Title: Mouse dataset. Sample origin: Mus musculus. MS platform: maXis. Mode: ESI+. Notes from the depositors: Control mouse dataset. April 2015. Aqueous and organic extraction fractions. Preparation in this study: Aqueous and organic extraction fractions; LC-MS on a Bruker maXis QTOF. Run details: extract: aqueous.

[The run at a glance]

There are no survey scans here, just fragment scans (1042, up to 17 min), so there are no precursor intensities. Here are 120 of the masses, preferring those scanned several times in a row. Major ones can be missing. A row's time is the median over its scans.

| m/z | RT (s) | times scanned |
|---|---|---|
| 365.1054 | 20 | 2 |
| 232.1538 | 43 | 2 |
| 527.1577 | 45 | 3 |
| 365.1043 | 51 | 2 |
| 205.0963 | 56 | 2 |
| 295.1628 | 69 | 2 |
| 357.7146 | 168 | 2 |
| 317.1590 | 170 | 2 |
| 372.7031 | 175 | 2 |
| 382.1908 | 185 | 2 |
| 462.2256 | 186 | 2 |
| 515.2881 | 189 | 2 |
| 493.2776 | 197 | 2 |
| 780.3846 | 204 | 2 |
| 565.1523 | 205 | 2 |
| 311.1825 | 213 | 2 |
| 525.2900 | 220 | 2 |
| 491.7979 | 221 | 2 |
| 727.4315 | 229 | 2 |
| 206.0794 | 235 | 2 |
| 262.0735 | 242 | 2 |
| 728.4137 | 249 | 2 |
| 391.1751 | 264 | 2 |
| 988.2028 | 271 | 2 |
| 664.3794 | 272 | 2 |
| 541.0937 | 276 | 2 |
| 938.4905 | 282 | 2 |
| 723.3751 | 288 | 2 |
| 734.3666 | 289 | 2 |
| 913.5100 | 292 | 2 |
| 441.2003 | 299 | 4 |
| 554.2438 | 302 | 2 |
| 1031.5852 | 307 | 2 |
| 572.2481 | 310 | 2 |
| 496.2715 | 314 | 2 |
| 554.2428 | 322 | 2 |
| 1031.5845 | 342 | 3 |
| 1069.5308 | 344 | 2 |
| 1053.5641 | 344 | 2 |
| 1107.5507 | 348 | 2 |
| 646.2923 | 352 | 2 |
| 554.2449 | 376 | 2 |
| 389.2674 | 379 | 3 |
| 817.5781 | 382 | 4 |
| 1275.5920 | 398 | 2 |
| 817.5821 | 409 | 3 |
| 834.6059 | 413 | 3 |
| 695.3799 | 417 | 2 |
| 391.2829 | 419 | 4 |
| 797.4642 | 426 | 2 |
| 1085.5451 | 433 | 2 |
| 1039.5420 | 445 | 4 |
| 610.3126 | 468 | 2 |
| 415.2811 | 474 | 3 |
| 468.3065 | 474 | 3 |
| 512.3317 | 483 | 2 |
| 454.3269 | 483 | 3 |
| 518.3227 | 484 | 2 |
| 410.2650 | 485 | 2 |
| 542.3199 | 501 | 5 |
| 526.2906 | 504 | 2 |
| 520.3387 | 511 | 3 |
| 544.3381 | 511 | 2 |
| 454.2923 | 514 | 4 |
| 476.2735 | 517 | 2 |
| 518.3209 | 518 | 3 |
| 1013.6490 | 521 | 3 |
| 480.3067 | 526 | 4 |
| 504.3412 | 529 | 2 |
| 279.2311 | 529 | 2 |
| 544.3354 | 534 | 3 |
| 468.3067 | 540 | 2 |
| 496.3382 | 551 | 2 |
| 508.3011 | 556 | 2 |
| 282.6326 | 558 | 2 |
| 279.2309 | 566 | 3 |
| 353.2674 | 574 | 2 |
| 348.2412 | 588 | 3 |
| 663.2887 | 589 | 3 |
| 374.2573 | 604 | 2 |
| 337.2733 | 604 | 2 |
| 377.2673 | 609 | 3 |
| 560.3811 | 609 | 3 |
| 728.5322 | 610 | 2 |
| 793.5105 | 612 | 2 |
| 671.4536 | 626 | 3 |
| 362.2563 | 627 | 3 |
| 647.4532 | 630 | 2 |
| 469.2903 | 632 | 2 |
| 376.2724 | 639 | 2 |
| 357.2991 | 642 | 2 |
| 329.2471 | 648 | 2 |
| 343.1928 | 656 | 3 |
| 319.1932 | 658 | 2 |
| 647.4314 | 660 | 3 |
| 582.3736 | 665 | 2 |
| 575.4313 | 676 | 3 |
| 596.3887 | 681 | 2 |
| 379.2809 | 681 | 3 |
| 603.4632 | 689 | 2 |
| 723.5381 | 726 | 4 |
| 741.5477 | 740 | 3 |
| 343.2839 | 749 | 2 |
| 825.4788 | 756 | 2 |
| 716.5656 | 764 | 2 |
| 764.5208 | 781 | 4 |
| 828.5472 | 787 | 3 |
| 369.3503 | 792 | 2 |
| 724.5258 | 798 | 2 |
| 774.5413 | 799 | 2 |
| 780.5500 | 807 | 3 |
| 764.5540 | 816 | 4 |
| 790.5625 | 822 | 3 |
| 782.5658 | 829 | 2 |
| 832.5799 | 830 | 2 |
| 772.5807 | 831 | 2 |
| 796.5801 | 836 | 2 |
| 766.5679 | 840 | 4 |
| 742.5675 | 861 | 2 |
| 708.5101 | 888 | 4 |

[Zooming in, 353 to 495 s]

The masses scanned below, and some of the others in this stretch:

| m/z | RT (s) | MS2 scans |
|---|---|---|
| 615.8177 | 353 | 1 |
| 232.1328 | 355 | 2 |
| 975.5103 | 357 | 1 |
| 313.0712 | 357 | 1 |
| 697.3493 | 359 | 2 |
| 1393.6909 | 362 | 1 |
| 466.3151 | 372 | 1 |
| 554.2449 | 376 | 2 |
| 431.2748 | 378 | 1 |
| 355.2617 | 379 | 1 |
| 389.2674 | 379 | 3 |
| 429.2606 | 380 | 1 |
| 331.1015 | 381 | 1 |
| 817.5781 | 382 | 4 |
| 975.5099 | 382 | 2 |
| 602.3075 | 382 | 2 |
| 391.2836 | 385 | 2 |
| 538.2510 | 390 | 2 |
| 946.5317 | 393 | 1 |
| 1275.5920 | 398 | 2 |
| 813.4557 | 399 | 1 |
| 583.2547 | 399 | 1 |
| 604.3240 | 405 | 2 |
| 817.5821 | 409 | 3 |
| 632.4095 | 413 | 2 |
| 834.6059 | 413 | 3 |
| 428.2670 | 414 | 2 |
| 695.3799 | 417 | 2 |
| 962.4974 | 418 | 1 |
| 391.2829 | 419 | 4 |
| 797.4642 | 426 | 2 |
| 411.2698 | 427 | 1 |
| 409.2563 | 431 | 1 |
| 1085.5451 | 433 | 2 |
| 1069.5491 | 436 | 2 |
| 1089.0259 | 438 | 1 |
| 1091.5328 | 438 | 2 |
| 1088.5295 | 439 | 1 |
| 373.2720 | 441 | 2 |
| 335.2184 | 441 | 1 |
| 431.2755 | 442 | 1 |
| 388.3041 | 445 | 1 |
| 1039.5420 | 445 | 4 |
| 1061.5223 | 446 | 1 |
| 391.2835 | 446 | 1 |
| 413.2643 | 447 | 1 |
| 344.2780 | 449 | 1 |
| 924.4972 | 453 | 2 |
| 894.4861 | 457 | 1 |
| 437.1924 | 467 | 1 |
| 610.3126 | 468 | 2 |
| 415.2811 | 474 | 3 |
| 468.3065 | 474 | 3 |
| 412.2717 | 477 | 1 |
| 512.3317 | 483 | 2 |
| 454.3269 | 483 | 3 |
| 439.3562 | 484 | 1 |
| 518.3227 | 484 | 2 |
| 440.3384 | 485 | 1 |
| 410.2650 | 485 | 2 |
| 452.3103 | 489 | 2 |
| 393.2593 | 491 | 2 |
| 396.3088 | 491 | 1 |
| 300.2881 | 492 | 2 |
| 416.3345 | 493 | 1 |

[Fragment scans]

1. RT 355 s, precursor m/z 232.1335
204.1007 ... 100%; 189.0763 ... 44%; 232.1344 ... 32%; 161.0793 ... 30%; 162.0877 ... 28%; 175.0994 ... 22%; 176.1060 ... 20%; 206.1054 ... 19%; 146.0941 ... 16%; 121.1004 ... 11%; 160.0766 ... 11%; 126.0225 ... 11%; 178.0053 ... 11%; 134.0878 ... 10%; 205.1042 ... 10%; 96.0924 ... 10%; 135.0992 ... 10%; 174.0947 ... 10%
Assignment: Ion C14H18NO2+, likely [M+H]+ of C14H17NO2; structure open.

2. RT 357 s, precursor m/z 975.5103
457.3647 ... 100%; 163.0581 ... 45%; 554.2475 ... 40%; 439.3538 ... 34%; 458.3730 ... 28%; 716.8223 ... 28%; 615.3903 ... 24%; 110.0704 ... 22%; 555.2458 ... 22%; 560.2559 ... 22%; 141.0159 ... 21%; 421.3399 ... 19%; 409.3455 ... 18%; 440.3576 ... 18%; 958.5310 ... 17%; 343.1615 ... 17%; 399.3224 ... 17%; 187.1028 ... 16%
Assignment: Composition C48H79O20+; not identified further.
Peaks: 399.3224 = C27H43O2+ | 409.3455 = C29H45O+ | 439.3538 = C30H47O2+ | 457.3647 = C30H49O3+ | 458.3730 = C30H50O3+• | 560.2559 = C30H40O10+•

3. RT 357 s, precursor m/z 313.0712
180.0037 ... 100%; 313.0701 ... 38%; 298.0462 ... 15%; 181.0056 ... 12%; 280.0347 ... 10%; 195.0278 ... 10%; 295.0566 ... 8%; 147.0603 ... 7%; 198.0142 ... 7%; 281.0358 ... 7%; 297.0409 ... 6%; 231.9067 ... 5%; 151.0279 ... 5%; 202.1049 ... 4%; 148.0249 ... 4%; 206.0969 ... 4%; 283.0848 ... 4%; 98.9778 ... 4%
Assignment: Tentative composition C17H13O6+.
Candidates for C17H12O6 [M+H]+, with the chance of each: 11% Betavulgarin, COc1c2c(cc3occ(-c4ccccc4O)c(=O)c13)OCO2 | 4% Irisone A, COc1ccccc1-c1coc2cc3c(c(O)c2c1=O)OCO3 | 85% other
Peaks: 195.0278 = C9H7O5+ (C8H6O lost) | 298.0462 = C16H10O6+• | 313.0701 = precursor

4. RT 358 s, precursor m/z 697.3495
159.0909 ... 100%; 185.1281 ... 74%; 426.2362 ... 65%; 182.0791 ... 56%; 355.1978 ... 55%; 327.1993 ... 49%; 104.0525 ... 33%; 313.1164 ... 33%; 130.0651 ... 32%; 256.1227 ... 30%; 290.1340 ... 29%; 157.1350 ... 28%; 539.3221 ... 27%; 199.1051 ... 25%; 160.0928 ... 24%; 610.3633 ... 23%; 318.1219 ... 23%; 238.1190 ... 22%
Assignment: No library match. Formula: undetermined. Fragments with one fitting formula: 159.0909 C10H11N2+, 130.0651 C9H8N+. Possible markers: 159.0909 (tryptophan immonium), 130.0651 (indole methylene).

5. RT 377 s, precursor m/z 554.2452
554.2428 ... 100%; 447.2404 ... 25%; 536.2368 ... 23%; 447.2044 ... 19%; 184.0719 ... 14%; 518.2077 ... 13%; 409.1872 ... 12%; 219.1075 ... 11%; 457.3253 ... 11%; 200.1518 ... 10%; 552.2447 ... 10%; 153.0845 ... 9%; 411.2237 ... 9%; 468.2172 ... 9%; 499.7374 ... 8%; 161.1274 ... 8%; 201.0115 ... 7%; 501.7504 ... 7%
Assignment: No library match. Formula: undetermined. Precursor loses H2O to 536.2368.

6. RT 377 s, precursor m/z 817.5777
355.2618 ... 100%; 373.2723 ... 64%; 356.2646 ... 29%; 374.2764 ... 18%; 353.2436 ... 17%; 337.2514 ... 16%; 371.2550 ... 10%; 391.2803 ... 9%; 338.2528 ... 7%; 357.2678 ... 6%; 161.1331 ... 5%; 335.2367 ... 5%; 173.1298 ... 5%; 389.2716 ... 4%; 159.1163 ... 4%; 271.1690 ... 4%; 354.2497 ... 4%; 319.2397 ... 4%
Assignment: Composition C48H81O10+; not identified further. Class: Steroids and steroid derivatives.
Peaks: 159.1163 = C12H15+ | 161.1331 = C12H17+ | 335.2367 = C24H31O+ | 337.2514 = C24H33O+ | 355.2618 = C24H35O2+ | 371.2550 = C24H35O3+ | 373.2723 = C24H37O3+ | 391.2803 = C24H39O4+

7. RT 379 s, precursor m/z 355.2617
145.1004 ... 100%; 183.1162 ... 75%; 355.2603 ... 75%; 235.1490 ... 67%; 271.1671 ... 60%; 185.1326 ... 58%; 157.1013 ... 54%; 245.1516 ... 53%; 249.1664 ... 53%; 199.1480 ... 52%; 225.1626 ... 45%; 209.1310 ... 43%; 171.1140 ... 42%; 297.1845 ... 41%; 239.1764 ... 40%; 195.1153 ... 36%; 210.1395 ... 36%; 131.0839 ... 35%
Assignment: Composition C24H35O2+; not identified further.
Candidates for C24H38O4 [M+H-2H2O]+, with the chance of each: 9% Apocholic acid, CC(CCC(=O)O)C1CCC2=C3CCC4CC(O)CCC4(C)C3CC(O)C21C | 6% 3a,7k-chenodeoxy-cholic-acid, CC(CCC(=O)O)C1CCC2C3C(=O)CC4CC(O)CCC4(C)C3CCC12C | 85% other
Peaks: 131.0839 = C10H11+ | 145.1004 = C11H13+ | 157.1013 = C12H13+ (C12H22O2 lost) | 183.1162 = C14H15+ (C10H20O2 lost) | 185.1326 = C14H17+ (C10H18O2 lost) | 195.1153 = C15H15+ (C9H20O2 lost) | 199.1480 = C15H19+ (C9H16O2 lost) | 209.1310 = C16H17+ (C8H18O2 lost) | 210.1395 = C16H18+• | 225.1626 = C17H21+ (C7H14O2 lost) | 245.1516 = C16H21O2+ (C8H14 lost) | 271.1671 = C18H23O2+ (C6H12 lost) | 297.1845 = C20H25O2+ (C4H10 lost) | 355.2603 = precursor

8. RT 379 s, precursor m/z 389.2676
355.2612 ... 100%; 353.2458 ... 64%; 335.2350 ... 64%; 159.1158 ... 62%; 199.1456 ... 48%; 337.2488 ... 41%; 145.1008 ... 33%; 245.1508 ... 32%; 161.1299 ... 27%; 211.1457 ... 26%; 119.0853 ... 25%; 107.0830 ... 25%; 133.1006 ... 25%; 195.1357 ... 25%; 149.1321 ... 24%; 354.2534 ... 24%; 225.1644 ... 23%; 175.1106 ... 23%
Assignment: Composition C24H37O4+; not identified further. Class: Steroids and steroid derivatives.
Peaks: 119.0853 = C9H11+ | 133.1006 = C10H13+ | 145.1008 = C11H13+ | 149.1321 = C11H17+ | 159.1158 = C12H15+ | 175.1106 = C12H15O+ | 225.1644 = C17H21+ (C7H16O4 lost) | 335.2350 = C24H31O+ (3 H2O lost) | 353.2458 = C24H33O2+ (2 H2O lost) | 354.2534 = C24H34O2+•

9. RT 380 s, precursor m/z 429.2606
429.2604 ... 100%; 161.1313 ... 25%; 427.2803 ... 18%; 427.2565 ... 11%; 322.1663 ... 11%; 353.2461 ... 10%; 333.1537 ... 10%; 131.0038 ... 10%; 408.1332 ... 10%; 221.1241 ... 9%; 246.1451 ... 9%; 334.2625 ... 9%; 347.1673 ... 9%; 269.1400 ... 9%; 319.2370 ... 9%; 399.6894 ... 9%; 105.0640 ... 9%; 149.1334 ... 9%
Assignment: Tentative composition C24H38NaO5+. This scan alone may not settle the call.

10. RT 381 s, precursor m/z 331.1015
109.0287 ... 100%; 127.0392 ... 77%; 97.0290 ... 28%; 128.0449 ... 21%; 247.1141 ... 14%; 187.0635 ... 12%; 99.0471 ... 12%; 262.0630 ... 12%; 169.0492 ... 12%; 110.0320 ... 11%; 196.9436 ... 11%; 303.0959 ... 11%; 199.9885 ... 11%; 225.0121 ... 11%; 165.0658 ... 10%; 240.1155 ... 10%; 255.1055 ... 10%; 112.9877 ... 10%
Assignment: Composition C14H19O9+; not identified further.
Peaks: 97.0290 = C5H5O2+ | 109.0287 = C6H5O2+ | 112.9877 = C4HO4+ | 127.0392 = C6H7O3+ | 169.0492 = C8H9O4+ (C6H10O5 lost)

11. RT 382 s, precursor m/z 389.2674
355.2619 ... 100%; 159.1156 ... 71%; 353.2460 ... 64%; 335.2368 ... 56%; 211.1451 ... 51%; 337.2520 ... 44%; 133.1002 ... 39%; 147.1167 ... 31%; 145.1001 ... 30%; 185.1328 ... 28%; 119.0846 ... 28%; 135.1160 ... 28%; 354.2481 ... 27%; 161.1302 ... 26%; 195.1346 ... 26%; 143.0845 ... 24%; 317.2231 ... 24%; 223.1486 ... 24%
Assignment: Composition C24H37O4+; not identified further. Class: Steroids and steroid derivatives.
Peaks: 119.0846 = C9H11+ | 133.1002 = C10H13+ | 135.1160 = C10H15+ | 143.0845 = C11H11+ | 145.1001 = C11H13+ | 147.1167 = C11H15+ | 159.1156 = C12H15+ | 185.1328 = C14H17+ | 317.2231 = C24H29+ | 335.2368 = C24H31O+ (3 H2O lost) | 353.2460 = C24H33O2+ (2 H2O lost)

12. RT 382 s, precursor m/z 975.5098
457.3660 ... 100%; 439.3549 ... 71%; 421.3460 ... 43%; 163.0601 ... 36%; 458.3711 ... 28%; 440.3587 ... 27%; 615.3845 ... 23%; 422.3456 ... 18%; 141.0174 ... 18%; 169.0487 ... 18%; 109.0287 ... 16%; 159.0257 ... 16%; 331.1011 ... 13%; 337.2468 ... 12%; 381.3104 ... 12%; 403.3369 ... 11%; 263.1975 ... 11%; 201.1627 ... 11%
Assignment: Ion C48H79O20+, likely [M+H]+ of C48H78O20; structure open.
Peaks: 109.0287 = C6H5O2+ | 141.0174 = C6H5O4+ | 163.0601 = C6H11O5+ | 169.0487 = C8H9O4+ | 201.1627 = C15H21+ | 331.1011 = C14H19O9+ | 403.3369 = C30H43+ | 421.3460 = C30H45O+ | 439.3549 = C30H47O2+ | 457.3660 = C30H49O3+ | 615.3845 = C36H55O8+

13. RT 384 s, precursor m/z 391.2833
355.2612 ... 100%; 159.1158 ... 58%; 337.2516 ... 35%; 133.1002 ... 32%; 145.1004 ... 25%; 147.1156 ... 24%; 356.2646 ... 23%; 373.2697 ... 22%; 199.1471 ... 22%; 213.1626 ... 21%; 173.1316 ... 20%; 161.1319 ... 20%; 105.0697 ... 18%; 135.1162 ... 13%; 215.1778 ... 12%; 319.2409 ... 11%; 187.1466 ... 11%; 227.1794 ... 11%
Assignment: Composition C24H39O4+; not identified further. Class: Steroids and steroid derivatives.
Peaks: 105.0697 = C8H9+ | 133.1002 = C10H13+ | 135.1162 = C10H15+ | 145.1004 = C11H13+ | 147.1156 = C11H15+ | 159.1158 = C12H15+ | 161.1319 = C12H17+ | 173.1316 = C13H17+ | 187.1466 = C14H19+ | 199.1471 = C15H19+ (C9H20O4 lost) | 213.1626 = C16H21+ (C8H18O4 lost) | 215.1778 = C16H23+ (C8H16O4 lost) | 227.1794 = C17H23+ (C7H16O4 lost) | 319.2409 = C24H31+ | 337.2516 = C24H33O+ (3 H2O lost) | 355.2612 = C24H35O2+ (2 H2O lost) | 373.2697 = C24H37O3+ (H2O lost)

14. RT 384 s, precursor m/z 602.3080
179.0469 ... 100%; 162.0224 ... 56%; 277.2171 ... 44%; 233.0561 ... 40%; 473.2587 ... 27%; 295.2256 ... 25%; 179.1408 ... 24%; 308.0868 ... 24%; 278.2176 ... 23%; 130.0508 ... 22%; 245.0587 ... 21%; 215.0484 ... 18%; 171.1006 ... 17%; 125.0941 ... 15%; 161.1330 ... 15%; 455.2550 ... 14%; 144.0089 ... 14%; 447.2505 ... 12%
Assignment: Ion C28H48N3O9S+, likely [M+H]+ of C28H47N3O9S; structure open. Class: Carboxylic acids and derivatives.
Candidates for C28H47N3O9S [M+H]+, with the chance of each: 19% CCCCCC(=O)CC(C=CCCCCCCCC(=O)O)SCC(NC(=O)CCC(N)C(=O)O)C(=O)NCC(=O)O (in silico) | 81% other
Peaks: 161.1330 = C12H17+ | 162.0224 = C5H8NO3S+ | 171.1006 = C9H15O3+ | 179.1408 = C10H17N3+• | 233.0561 = C11H9N2O4+ | 295.2256 = C18H31O3+ | 308.0868 = C13H14N3O6+

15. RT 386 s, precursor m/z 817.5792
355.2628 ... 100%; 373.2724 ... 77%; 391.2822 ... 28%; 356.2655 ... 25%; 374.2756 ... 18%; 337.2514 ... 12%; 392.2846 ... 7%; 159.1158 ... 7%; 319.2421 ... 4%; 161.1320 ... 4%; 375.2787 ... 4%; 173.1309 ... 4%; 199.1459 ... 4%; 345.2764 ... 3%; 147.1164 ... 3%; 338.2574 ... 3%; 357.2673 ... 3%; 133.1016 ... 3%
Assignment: Composition C48H81O10+; not identified further. Class: Steroids and steroid derivatives.
Peaks: 159.1158 = C12H15+ | 337.2514 = C24H33O+ | 355.2628 = C24H35O2+ | 373.2724 = C24H37O3+ | 391.2822 = C24H39O4+

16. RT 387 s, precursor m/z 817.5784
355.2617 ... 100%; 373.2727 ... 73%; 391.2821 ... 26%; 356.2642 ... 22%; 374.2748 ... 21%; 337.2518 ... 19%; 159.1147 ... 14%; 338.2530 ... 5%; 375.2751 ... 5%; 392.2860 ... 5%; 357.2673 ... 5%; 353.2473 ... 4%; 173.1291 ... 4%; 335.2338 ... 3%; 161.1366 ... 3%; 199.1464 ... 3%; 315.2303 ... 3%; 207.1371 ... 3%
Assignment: Composition C48H81O10+; not identified further. Class: Steroids and steroid derivatives.
Peaks: 337.2518 = C24H33O+ | 353.2473 = C24H33O2+ | 355.2617 = C24H35O2+ | 373.2727 = C24H37O3+ | 391.2821 = C24H39O4+

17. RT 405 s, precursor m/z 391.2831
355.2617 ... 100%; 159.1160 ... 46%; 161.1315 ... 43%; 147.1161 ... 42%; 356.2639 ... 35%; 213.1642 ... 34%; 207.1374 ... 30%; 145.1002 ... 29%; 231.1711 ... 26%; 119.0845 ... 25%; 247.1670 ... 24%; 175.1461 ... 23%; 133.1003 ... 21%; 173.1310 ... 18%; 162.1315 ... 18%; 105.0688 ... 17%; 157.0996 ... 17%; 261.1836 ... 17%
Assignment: Composition C24H39O4+; not identified further. Class: Steroids and steroid derivatives.
Peaks: 105.0688 = C8H9+ | 119.0845 = C9H11+ | 133.1003 = C10H13+ | 145.1002 = C11H13+ | 147.1161 = C11H15+ | 157.0996 = C12H13+ | 159.1160 = C12H15+ | 161.1315 = C12H17+ | 173.1310 = C13H17+ | 207.1374 = C13H19O2+ (C11H20O2 lost) | 213.1642 = C16H21+ (C8H18O4 lost) | 247.1670 = C16H23O2+ (C8H16O2 lost) | 261.1836 = C17H25O2+ (C7H14O2 lost) | 355.2617 = C24H35O2+ (2 H2O lost)

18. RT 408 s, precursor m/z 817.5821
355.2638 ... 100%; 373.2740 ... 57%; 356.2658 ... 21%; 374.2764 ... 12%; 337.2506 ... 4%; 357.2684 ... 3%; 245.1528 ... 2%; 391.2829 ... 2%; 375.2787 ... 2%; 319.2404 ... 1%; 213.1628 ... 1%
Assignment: Composition C48H81O10+; not identified further. Class: Steroids and steroid derivatives.
Peaks: 355.2638 = C24H35O2+ | 373.2740 = C24H37O3+

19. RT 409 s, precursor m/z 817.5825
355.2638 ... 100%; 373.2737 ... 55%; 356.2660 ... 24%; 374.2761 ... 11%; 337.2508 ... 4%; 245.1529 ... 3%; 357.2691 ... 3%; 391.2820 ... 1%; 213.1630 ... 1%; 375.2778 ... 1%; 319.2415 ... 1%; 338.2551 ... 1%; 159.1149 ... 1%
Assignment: Composition C48H81O10+; not identified further. Class: Steroids and steroid derivatives.
Peaks: 337.2508 = C24H33O+ | 355.2638 = C24H35O2+ | 373.2737 = C24H37O3+

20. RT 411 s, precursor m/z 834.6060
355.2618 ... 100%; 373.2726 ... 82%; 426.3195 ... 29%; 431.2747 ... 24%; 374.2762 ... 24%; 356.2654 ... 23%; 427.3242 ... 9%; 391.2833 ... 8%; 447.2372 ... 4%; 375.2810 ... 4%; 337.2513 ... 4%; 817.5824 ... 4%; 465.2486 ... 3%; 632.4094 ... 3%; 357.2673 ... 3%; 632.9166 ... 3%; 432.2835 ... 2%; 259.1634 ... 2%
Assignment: Composition C48H84NO10+; not identified further. Class: Steroids and steroid derivatives.
Peaks: 355.2618 = C24H35O2+ | 373.2726 = C24H37O3+ | 391.2833 = C24H39O4+ | 426.3195 = C24H44NO5+ | 447.2372 = C25H35O7+

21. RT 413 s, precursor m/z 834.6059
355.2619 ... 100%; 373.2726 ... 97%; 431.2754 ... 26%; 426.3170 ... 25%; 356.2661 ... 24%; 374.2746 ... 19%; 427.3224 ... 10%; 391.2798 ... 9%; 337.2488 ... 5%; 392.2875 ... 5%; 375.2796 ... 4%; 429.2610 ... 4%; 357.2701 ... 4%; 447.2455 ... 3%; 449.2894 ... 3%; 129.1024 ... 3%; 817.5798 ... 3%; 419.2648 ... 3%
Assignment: Composition C48H84NO10+; not identified further. Class: Steroids and steroid derivatives.
Peaks: 355.2619 = C24H35O2+ | 373.2726 = C24H37O3+ | 429.2610 = C26H37O5+ | 431.2754 = C26H39O5+

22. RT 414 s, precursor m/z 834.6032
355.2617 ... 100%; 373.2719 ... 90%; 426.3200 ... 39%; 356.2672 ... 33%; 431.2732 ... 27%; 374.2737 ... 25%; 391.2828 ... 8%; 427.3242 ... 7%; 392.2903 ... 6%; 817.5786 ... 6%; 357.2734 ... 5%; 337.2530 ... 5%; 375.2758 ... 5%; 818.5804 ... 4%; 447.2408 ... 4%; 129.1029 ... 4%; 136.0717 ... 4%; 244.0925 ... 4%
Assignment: Composition C48H84NO10+; not identified further. Class: Steroids and steroid derivatives.
Peaks: 337.2530 = C24H33O+ | 355.2617 = C24H35O2+ | 373.2719 = C24H37O3+ | 391.2828 = C24H39O4+ | 426.3200 = C24H44NO5+ | 431.2732 = C33H35+ | 817.5786 = C48H81O10+ (NH3 lost) | 818.5804 = C47H80NO10+ (CH4 lost)

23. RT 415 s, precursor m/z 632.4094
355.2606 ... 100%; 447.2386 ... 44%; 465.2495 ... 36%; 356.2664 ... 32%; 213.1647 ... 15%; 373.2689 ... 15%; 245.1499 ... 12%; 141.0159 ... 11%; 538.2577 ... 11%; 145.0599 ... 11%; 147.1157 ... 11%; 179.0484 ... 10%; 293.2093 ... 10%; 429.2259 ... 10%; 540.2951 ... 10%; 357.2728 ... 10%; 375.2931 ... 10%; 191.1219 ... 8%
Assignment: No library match. Formula: undetermined. Fragments with one fitting formula: 147.1157 C11H15+, 145.0599 C5H9N2O3+.

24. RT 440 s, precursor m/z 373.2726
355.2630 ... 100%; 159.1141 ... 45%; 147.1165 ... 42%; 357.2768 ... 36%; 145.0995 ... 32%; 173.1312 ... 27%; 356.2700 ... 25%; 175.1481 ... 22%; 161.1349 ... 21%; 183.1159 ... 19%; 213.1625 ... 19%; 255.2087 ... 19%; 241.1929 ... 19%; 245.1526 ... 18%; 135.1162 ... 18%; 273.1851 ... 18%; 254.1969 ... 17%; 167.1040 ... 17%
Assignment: cholic acid, CC(CCC(=O)O)C1CCC2C3C(O)CC4CC(O)CCC4(C)C3CC(O)C12C or a close isomer (C24H40O5, [M+H-2H2O]+). Class: Steroids and steroid derivatives.
Candidates for C24H40O5 [M+H-2H2O]+, with the chance of each: 20% cholic acid, CC(CCC(=O)O)C1CCC2C3C(O)CC4CC(O)CCC4(C)C3CC(O)C12C | 6% CC(CCC(=O)O)C1CCC2C3C(O)CC4CC(O)CCC4(C)C3C(O)CC12C | 5% 1beta,3alpha,7alpha-Trihydroxy-5beta-cholan-24-oic Acid, CC(CCC(=O)O)C1CCC2C3C(O)CC4CC(O)CC(O)C4(C)C3CCC12C | 5% Cygnocholic acid, CC(CCC(=O)O)C1CC(O)C2C3C(O)CC4CC(O)CCC4(C)C3CCC12C | 5% 6a,12a-Dihydroxylithocholic acid, CC(CCC(=O)O)C1CCC2C3CC(O)C4CC(O)CCC4(C)C3CC(O)C12C | 59% other
Peaks: 135.1162 = C10H15+ | 147.1165 = C11H15+ | 173.1312 = C13H17+ | 175.1481 = C13H19+ (C11H18O3 lost) | 183.1159 = C14H15+ (C10H22O3 lost) | 213.1625 = C16H21+ (C8H16O3 lost) | 241.1929 = C18H25+ (C6H12O3 lost) | 245.1526 = C16H21O2+ (C8H16O lost) | 255.2087 = C19H27+ (C5H10O3 lost) | 273.1851 = C18H25O2+ (C6H12O lost) | 355.2630 = C24H35O2+ (H2O lost) | 356.2700 = C24H36O2+•

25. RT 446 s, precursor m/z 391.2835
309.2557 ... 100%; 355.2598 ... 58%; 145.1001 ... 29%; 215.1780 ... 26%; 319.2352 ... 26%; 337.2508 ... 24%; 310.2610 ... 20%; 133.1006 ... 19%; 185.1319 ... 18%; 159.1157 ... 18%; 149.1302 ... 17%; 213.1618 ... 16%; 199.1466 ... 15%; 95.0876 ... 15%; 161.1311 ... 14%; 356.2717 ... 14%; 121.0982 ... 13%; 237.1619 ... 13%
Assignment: Formula C24H38O4, ion [M+H]+. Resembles 12-Ketolithocholic acid (CC(CCC(=O)O)C1CCC2C3CCC4CC(O)CCC4(C)C3CC(=O)C12C) but not peak for peak; possibly an isomer. Class: Steroids and steroid derivatives.
Peaks: 133.1006 = C10H13+ | 145.1001 = C11H13+ | 159.1157 = C12H15+ | 161.1311 = C12H17+ | 185.1319 = C14H17+ | 199.1466 = C15H19+ (C9H20O4 lost) | 213.1618 = C16H21+ (C8H18O4 lost) | 215.1780 = C16H23+ (C8H16O4 lost) | 309.2557 = C23H33+ | 337.2508 = C24H33O+ (3 H2O lost) | 355.2598 = C24H35O2+ (2 H2O lost) | 356.2717 = C24H36O2+•

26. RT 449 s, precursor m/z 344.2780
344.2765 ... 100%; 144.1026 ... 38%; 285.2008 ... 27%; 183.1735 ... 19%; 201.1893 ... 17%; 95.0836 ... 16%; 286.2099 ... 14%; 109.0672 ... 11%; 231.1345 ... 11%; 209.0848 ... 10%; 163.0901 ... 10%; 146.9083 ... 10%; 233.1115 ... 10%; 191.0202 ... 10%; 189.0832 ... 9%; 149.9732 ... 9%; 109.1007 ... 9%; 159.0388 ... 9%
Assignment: Composition C19H38NO4+; not identified further.

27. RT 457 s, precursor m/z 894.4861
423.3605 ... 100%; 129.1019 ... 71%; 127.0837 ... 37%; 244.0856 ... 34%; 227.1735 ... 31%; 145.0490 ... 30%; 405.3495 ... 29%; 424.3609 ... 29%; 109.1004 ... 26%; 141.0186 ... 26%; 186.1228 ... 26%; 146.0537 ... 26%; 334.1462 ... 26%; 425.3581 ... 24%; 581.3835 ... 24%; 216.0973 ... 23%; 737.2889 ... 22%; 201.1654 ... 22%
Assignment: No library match. Formula: undetermined. Fragments with one fitting formula: 141.0186 C6H5O4+, 109.1004 C8H13+.

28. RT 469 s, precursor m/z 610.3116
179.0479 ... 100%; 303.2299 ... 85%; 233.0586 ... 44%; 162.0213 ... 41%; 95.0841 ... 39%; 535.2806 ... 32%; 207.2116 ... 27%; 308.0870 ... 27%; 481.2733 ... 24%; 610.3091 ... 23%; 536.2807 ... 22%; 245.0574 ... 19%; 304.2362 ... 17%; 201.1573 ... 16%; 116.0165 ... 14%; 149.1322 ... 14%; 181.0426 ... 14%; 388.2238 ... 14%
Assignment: Ion C30H48N3O8S+, likely [M+H]+ of C30H47N3O8S; structure open. Class: Carboxylic acids and derivatives. This scan alone may not settle the call.
Peaks: 95.0841 = C7H11+ | 116.0165 = C4H6NOS+ | 149.1322 = C11H17+ | 162.0213 = C5H8NO3S+ | 181.0426 = C8H9N2OS+ | 303.2299 = C20H31O2+ | 308.0870 = C13H14N3O6+ | 481.2733 = C25H41N2O5S+ (C5H7NO3 lost) | 535.2806 = C28H43N2O6S+ (C2H5NO2 lost) | 536.2807 = C27H42N3O6S+ (C3H6O2 lost) | 610.3091 = precursor

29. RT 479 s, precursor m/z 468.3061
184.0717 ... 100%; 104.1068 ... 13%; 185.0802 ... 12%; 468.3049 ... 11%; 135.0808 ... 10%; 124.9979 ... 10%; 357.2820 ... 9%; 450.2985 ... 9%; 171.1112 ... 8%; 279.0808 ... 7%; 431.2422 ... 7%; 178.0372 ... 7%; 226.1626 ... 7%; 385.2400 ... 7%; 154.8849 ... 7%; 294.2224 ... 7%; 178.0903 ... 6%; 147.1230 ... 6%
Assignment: Fragments are those of a lysophosphatidylcholine. Mass fits LPC 14:0, C22H46NO7P, as [M+H]+.
Peaks: 104.1068 = C5H14NO+ | 135.0808 = C9H11O+ | 184.0717 = C5H15NO4P+ | 185.0802 = C9H13O4+ | 450.2985 = C22H45NO6P+ (H2O lost) | 468.3049 = precursor

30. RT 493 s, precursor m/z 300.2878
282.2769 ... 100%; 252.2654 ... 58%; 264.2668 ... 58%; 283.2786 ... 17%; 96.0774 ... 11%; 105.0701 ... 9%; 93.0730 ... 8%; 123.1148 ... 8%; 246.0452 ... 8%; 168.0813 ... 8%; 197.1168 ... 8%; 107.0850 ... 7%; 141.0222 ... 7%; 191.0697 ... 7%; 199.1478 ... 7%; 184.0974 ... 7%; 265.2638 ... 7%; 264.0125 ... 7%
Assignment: Composition C18H38NO2+; not identified further.
Peaks: 105.0701 = C8H9+ | 107.0850 = C8H11+ | 264.2668 = C18H34N+ (2 H2O lost) | 282.2769 = C18H36NO+ (H2O lost)

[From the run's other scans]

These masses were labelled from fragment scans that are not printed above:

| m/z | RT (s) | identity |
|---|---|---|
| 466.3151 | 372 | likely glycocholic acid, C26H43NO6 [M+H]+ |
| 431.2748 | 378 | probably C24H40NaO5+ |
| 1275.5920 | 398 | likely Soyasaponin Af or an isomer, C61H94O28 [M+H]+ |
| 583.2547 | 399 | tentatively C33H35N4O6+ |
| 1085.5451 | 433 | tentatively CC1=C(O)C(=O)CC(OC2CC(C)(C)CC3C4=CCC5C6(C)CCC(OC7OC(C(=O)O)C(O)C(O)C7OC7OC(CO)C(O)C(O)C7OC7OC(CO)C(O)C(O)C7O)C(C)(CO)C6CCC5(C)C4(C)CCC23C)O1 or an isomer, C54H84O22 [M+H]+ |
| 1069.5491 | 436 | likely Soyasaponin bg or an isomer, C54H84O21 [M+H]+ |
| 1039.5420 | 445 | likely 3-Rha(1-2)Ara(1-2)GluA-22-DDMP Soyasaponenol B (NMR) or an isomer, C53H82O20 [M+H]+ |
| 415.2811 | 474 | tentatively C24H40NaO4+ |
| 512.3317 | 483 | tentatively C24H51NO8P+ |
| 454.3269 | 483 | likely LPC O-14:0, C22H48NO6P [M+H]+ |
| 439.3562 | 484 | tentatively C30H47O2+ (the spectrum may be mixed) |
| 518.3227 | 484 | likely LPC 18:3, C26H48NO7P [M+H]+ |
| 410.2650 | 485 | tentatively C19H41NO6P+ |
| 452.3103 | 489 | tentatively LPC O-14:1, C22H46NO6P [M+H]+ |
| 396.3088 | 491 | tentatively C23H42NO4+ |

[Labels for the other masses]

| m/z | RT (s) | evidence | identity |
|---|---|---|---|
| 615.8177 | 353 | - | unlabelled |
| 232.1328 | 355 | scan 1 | probably C14H17NO2 [M+H]+ |
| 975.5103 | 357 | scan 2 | C48H79O20+ |
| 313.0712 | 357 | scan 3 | tentatively C17H13O6+ |
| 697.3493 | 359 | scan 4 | unlabelled |
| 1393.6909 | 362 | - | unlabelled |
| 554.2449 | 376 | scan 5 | unlabelled |
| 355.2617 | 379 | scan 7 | C24H35O2+ |
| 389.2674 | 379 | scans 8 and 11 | C24H37O4+ |
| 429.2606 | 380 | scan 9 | tentatively C24H38NaO5+ |
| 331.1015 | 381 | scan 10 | C14H19O9+ |
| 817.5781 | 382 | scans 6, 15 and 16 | C48H81O10+ |
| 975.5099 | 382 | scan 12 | probably C48H78O20 [M+H]+ |
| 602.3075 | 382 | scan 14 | probably C28H47N3O9S [M+H]+ |
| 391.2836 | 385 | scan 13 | C24H39O4+ |
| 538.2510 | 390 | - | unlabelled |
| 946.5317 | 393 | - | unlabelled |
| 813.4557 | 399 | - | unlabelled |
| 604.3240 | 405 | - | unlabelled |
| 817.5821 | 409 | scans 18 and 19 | C48H81O10+ |
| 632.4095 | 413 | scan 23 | unlabelled |
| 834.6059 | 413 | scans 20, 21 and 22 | C48H84NO10+ |
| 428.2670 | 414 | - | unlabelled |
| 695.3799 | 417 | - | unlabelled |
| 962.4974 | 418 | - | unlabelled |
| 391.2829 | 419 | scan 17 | C24H39O4+ |
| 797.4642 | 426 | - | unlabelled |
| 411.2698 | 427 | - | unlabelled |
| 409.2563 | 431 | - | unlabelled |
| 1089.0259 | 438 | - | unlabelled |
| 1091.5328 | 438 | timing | probably [M+Na]+ of the molecule that gives 1069.5491 (likely Soyasaponin bg or an isomer) |
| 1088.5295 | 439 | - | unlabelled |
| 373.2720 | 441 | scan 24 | cholic acid or an isomer, C24H40O5 [M+H-2H2O]+ |
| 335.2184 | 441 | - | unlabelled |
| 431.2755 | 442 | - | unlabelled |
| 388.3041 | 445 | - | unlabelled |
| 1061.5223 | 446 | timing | probably [M+Na]+ of the molecule that gives 1039.5420 (C53H82O20) |
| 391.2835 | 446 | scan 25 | tentatively 12-Ketolithocholic acid or an isomer, C24H38O4 [M+H]+ |
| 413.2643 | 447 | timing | probably [M+Na]+ of the molecule that gives 391.2835 (tentatively 12-Ketolithocholic acid or an isomer) |
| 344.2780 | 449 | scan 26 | probably C19H38NO4+ |
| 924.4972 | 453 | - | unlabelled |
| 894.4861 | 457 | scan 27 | unlabelled |
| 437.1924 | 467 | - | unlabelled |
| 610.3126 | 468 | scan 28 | probably C30H47N3O8S [M+H]+ |
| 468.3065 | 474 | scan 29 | LPC 14:0, C22H46NO7P [M+H]+ |
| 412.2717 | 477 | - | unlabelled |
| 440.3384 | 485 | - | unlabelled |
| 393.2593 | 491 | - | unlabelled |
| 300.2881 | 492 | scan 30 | C18H38NO2+ |
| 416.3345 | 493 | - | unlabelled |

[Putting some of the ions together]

- At 436 s, 2 masses probably come from one molecule, likely Soyasaponin bg or an isomer (C54H84O21): 1069.5491 [M+H]+ and 1091.5328 [M+Na]+.
- At 445 s, 2 masses probably come from one molecule, likely 3-Rha(1-2)Ara(1-2)GluA-22-DDMP Soyasaponenol B (NMR) or an isomer (C53H82O20): 1039.5420 [M+H]+ and 1061.5223 [M+Na]+.
- At 446 s, 2 masses probably come from one molecule, tentatively 12-Ketolithocholic acid or an isomer (C24H38O4): 391.2835 [M+H]+ and 413.2643 [M+Na]+.